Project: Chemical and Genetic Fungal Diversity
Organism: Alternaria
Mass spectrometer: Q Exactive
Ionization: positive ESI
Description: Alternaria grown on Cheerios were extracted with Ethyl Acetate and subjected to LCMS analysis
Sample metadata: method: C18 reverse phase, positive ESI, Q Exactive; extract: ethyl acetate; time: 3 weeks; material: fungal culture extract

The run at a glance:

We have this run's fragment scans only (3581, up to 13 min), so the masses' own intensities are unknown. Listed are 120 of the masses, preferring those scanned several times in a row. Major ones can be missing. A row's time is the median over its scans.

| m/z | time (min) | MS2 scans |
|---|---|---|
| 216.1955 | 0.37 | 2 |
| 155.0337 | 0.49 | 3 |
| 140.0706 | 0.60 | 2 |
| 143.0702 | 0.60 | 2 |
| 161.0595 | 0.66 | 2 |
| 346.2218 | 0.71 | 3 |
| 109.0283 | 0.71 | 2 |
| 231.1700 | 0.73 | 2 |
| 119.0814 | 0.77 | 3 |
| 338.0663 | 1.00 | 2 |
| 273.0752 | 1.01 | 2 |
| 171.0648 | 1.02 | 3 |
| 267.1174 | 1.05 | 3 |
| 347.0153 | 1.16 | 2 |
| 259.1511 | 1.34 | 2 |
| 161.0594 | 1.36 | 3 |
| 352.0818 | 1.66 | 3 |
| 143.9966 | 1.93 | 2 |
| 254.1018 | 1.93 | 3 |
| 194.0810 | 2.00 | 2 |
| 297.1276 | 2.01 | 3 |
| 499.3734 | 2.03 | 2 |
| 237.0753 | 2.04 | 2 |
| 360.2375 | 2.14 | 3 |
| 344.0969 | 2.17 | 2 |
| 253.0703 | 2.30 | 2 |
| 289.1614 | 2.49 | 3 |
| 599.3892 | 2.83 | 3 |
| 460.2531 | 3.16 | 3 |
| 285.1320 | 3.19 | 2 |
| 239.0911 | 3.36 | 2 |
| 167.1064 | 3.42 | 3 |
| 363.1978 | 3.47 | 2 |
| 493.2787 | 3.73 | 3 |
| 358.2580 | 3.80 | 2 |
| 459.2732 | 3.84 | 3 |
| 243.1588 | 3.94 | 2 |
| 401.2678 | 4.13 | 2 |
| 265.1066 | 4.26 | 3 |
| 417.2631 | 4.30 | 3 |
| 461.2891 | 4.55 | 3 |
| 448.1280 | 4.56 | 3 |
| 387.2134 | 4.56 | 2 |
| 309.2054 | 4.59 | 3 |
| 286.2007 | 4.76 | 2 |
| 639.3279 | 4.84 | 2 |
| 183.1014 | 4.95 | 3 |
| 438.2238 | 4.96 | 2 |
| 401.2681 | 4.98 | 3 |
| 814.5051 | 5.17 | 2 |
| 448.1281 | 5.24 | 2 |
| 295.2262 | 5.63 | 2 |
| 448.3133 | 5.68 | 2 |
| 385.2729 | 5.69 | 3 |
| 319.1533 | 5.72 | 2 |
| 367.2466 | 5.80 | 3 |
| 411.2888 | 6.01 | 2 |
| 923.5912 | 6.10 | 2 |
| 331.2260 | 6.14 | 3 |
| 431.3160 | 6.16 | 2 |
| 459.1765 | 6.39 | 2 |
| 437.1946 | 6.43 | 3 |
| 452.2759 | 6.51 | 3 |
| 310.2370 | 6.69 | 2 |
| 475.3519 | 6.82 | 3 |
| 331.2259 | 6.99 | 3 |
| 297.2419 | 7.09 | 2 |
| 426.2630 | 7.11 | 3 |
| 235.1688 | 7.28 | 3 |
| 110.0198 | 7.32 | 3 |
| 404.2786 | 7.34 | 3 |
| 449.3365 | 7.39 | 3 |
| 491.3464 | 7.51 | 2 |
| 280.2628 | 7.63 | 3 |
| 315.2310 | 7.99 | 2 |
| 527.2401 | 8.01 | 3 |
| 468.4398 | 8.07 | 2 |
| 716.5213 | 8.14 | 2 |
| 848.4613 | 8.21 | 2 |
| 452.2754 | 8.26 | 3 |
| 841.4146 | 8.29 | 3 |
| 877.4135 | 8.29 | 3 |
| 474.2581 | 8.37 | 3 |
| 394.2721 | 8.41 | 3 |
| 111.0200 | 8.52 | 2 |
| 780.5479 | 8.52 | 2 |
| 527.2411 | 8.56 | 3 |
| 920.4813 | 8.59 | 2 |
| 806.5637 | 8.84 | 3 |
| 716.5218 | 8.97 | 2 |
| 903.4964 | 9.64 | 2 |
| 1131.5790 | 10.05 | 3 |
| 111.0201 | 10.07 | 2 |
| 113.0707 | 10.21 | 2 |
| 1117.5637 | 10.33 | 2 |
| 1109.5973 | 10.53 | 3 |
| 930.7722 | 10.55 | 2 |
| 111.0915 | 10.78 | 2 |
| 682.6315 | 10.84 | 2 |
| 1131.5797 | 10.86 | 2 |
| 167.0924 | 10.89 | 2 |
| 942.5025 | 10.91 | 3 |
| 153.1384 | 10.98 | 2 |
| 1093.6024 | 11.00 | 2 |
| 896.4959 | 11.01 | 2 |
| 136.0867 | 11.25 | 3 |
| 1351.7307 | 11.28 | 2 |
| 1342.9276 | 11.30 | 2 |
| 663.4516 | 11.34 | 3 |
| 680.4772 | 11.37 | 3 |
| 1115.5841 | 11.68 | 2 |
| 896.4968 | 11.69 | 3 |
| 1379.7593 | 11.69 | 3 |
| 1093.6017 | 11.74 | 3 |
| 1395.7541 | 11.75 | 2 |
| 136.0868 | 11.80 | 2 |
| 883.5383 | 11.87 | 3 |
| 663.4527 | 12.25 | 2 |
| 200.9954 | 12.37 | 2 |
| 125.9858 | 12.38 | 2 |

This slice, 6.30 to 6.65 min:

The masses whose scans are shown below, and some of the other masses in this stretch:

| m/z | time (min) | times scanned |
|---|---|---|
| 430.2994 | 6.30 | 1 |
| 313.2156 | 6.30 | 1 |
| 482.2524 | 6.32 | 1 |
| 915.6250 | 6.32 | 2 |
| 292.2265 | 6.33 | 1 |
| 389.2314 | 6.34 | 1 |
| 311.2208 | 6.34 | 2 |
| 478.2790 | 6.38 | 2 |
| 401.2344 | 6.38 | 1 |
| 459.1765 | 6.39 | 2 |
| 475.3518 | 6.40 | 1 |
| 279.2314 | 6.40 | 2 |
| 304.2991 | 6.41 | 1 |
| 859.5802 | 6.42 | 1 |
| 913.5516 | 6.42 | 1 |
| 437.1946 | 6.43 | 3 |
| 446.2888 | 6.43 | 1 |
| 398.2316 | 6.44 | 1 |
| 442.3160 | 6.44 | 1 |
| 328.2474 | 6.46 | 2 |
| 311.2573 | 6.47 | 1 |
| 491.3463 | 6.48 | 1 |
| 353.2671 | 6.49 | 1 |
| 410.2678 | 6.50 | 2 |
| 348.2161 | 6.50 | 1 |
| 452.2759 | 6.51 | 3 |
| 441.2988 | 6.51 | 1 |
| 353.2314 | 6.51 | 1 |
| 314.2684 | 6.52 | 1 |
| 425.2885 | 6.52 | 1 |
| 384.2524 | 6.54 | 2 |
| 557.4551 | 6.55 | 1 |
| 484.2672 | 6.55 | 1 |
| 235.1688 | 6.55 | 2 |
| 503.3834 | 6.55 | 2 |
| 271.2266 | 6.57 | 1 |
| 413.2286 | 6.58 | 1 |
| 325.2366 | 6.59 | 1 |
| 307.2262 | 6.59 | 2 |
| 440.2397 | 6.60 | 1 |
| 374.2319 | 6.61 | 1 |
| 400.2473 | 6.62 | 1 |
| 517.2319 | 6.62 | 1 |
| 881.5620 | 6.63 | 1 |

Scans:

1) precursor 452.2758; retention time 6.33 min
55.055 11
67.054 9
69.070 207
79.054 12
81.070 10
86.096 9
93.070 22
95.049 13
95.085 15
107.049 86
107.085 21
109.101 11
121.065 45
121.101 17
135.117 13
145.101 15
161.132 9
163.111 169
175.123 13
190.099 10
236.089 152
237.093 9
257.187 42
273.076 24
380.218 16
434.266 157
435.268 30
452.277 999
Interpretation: Assigned ions: 434.266 C26H37NNaO3+, 163.111 C11H15O+, 69.070 C5H9+. C26H39NNaO4+; most likely C26H39NO4 as [M+Na]+. No structure assigned. (p = 0.94)

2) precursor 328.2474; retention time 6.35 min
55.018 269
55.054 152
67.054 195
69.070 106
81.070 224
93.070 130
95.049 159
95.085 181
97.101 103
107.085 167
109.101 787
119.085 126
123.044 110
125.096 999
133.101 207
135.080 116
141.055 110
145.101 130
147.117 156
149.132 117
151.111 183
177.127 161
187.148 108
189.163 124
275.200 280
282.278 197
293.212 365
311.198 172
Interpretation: C18H34NO4+; most likely C18H30O4 as [M+NH4]+. No structure assigned. (p = 0.96) Class: Fatty Acyls.

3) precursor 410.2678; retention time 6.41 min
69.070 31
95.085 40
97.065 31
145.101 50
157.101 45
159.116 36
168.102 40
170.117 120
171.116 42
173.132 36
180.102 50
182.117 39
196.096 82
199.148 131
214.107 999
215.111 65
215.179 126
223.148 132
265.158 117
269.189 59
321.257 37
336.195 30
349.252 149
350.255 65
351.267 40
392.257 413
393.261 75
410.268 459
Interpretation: Losses from the precursor: H2O to 392.257. Small ions: 170.117 C9H16NO2+, 145.101 C11H13+. Formula: undetermined. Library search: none.

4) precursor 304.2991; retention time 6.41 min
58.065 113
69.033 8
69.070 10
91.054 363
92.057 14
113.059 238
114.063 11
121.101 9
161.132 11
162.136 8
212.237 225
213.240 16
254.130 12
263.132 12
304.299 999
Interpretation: Benzododecinium, CCCCCCCCCCCC[N+](C)(C)Cc1ccccc1 or a close isomer (C21H38N, [M]+). (p = 0.98)

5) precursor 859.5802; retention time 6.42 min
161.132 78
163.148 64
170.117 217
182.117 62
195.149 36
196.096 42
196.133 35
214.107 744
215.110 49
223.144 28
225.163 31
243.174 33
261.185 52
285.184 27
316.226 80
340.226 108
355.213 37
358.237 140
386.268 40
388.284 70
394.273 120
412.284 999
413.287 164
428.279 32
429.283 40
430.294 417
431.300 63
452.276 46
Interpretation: Composition C52H79N2O8+; not identified further. This ion alone may not settle the call. (p = 0.92)

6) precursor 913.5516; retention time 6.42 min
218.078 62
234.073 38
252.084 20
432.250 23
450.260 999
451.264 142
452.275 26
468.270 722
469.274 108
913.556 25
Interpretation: Tentative composition C52H78N2NaO10+. (p = 0.83)

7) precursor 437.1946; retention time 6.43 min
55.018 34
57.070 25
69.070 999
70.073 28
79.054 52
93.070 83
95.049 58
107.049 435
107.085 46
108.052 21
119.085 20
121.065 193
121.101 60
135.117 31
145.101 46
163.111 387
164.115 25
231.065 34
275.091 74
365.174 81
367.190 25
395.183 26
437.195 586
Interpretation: Tentative composition C26H29O6+. (p = 0.56)

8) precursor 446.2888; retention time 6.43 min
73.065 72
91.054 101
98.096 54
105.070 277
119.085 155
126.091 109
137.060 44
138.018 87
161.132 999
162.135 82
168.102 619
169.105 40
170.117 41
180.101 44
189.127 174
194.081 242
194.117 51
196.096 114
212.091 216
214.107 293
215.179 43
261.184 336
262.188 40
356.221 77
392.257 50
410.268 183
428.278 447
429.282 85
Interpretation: Assigned product ions: 428.278 C26H38NO4+, 261.184 C17H25O2+, 168.102 C9H14NO2+, 161.132 C12H17+. Composition C26H40NO5+; not identified further. (p = 0.98)

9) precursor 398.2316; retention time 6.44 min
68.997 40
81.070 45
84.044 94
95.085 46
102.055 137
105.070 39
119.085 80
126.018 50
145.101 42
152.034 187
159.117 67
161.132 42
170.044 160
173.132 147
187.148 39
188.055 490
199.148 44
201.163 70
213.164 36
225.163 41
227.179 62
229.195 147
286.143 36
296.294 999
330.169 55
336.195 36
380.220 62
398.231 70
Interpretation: C24H32NO4+; most likely C24H31NO4 as [M+H]+. No structure assigned. Much of the strong signal is not assigned to this ion.

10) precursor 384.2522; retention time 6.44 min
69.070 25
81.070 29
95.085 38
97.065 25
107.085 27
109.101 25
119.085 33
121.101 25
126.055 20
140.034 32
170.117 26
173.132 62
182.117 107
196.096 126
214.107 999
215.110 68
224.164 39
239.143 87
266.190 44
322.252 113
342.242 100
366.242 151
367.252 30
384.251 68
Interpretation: Losses from the precursor: H2O to 366.242. Tentative composition C24H34NO3+. Much of the strong signal is not assigned to this ion.

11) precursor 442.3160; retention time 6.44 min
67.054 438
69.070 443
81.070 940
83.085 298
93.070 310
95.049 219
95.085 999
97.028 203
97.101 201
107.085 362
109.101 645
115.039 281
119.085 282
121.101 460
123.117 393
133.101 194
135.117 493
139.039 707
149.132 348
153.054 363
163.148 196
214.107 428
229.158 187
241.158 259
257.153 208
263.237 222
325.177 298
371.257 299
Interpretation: Composition C24H44NO6+; not identified further. (p = 0.99)

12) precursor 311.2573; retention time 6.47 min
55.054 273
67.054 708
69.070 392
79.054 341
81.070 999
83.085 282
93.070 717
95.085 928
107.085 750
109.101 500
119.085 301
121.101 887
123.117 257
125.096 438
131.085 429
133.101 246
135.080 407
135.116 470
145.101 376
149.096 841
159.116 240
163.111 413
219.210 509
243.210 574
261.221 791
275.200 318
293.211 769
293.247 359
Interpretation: Composition C19H35O3+; not identified further. (p = 1.00)

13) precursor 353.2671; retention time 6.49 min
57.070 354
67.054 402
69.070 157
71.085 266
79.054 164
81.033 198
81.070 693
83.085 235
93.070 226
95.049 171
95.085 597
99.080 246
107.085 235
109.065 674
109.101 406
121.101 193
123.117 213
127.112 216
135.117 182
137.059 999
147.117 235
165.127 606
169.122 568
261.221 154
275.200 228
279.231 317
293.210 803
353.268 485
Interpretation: Assigned ions: 293.210 C18H29O3+, 137.059 C8H9O2+. C21H37O4+; most likely C21H36O4 as [M+H]+. No structure assigned. (p = 0.83)

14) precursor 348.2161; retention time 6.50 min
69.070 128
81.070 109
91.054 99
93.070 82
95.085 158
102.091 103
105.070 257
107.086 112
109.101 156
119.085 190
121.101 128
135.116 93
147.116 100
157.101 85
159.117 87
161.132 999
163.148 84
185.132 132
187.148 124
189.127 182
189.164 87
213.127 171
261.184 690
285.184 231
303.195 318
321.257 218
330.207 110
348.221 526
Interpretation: Composition C20H30NO4+; not identified further. (p = 0.99)

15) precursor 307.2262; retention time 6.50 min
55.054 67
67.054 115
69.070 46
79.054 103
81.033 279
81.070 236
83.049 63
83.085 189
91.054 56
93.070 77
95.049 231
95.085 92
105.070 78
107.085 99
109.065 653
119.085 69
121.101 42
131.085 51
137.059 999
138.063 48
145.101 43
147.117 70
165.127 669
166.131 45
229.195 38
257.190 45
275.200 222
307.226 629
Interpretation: Composition C19H31O3+; not identified further. (p = 1.00)

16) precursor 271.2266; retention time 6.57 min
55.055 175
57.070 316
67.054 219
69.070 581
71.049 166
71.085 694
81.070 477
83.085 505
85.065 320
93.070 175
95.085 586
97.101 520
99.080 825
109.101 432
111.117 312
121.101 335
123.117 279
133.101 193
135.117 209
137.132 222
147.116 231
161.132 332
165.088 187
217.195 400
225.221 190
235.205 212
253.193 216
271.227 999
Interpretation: Level 3: related to FA 18:2;O, with -C2H2 (-26.0157 Da). That gives C16H30O3 ([M+H]+). Reads as C2H2 fewer. The link is tentative.

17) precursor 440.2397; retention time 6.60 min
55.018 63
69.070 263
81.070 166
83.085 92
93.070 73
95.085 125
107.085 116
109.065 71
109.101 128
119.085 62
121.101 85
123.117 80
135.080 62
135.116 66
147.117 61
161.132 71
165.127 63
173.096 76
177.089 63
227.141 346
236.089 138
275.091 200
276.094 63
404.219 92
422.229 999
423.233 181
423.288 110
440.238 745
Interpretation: C24H35NNaO5+; most likely C24H35NO5 as [M+Na]+. No structure assigned. (p = 0.97)

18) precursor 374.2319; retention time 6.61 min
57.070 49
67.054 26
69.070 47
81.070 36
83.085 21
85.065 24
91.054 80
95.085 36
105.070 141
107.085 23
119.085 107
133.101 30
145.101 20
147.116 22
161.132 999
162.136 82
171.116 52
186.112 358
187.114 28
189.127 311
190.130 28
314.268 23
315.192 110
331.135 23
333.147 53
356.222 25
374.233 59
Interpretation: Composition C22H32NO4+; not identified further. (p = 1.00)

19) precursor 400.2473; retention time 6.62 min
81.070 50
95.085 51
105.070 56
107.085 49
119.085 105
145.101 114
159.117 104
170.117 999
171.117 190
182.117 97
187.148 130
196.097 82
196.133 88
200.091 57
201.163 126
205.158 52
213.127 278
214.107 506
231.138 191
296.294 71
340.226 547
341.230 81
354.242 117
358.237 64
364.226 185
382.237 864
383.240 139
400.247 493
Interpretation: Fragments: 382.237 C24H32NO3+, 340.226 C22H30NO2+, 231.138 C15H19O2+, 214.107 C10H16NO4+, 213.127 C15H17O+, 170.117 C9H16NO2+. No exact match. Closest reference: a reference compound, CCC(C)c1c(O)c(C(=O)C2C3C(C)CC(C)CC3C=CC2C2(C)OC2C)c(O)n1C ([M+H]+ 430.2952), shifted by -30.0470 (-C2H6). That gives C24H33NO4 ([M+H]+). Treat the relationship as a lead only.

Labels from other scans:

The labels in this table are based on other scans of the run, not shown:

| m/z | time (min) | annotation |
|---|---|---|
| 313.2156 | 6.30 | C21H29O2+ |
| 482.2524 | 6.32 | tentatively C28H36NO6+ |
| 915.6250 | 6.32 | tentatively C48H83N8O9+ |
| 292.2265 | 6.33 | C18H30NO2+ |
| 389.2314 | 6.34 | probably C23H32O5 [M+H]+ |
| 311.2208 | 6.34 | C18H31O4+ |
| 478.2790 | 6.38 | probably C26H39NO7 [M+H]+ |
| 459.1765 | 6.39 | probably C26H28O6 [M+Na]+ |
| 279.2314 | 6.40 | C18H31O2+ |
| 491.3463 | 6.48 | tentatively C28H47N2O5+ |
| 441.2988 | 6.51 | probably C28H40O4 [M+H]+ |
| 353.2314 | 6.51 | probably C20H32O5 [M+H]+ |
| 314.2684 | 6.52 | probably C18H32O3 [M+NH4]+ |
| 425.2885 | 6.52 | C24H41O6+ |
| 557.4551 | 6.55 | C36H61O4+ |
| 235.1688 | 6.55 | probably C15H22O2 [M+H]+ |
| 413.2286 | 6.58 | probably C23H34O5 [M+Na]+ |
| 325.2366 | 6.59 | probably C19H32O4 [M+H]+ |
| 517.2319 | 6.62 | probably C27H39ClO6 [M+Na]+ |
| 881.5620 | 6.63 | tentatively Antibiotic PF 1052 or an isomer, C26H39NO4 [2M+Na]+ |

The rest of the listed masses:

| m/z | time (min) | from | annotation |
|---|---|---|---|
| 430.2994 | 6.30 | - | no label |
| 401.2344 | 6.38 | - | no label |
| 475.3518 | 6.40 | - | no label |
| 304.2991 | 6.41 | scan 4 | Benzododecinium or an isomer, C21H38N [M]+, usually a lab contaminant |
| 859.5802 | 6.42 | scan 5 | probably C52H79N2O8+ |
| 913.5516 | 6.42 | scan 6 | tentatively C52H78N2NaO10+ |
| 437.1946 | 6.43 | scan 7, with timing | probably [M+H]+ of the molecule that gives 459.1765 (C26H28O6) |
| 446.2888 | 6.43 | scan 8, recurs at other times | C26H40NO5+ (perhaps background, or a peak's tail) |
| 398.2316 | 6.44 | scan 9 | probably C24H31NO4 [M+H]+ (the spectrum may be mixed) |
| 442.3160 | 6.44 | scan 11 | C24H44NO6+ |
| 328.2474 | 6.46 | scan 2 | probably C18H30O4 [M+NH4]+ |
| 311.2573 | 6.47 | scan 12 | C19H35O3+ |
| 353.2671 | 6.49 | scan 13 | probably C21H36O4 [M+H]+ |
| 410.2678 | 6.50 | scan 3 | no label |
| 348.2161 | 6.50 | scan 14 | C20H30NO4+ |
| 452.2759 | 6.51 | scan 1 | probably C26H39NO4 [M+Na]+ |
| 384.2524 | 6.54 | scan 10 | tentatively C24H34NO3+ (the spectrum may be mixed) |
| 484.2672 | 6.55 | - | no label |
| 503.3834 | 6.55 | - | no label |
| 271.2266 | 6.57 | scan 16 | probably C16H30O3 [M+H]+ |
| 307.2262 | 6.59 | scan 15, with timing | probably [M+H-H2O]+ of the molecule that gives 325.2366 (C19H32O4) |
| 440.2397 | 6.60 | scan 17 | probably C24H35NO5 [M+Na]+ |
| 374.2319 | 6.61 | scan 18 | C22H32NO4+ |
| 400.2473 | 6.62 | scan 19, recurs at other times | probably C24H33NO4 [M+H]+ (perhaps background, or a peak's tail) |

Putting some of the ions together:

- At 6.39 min, 2 masses probably come from one molecule, C26H28O6: 459.1765 [M+Na]+ and 437.1946 [M+H]+.
- At 6.59 min, 2 masses probably come from one molecule, C19H32O4: 325.2366 [M+H]+ and 307.2262 [M+H-H2O]+.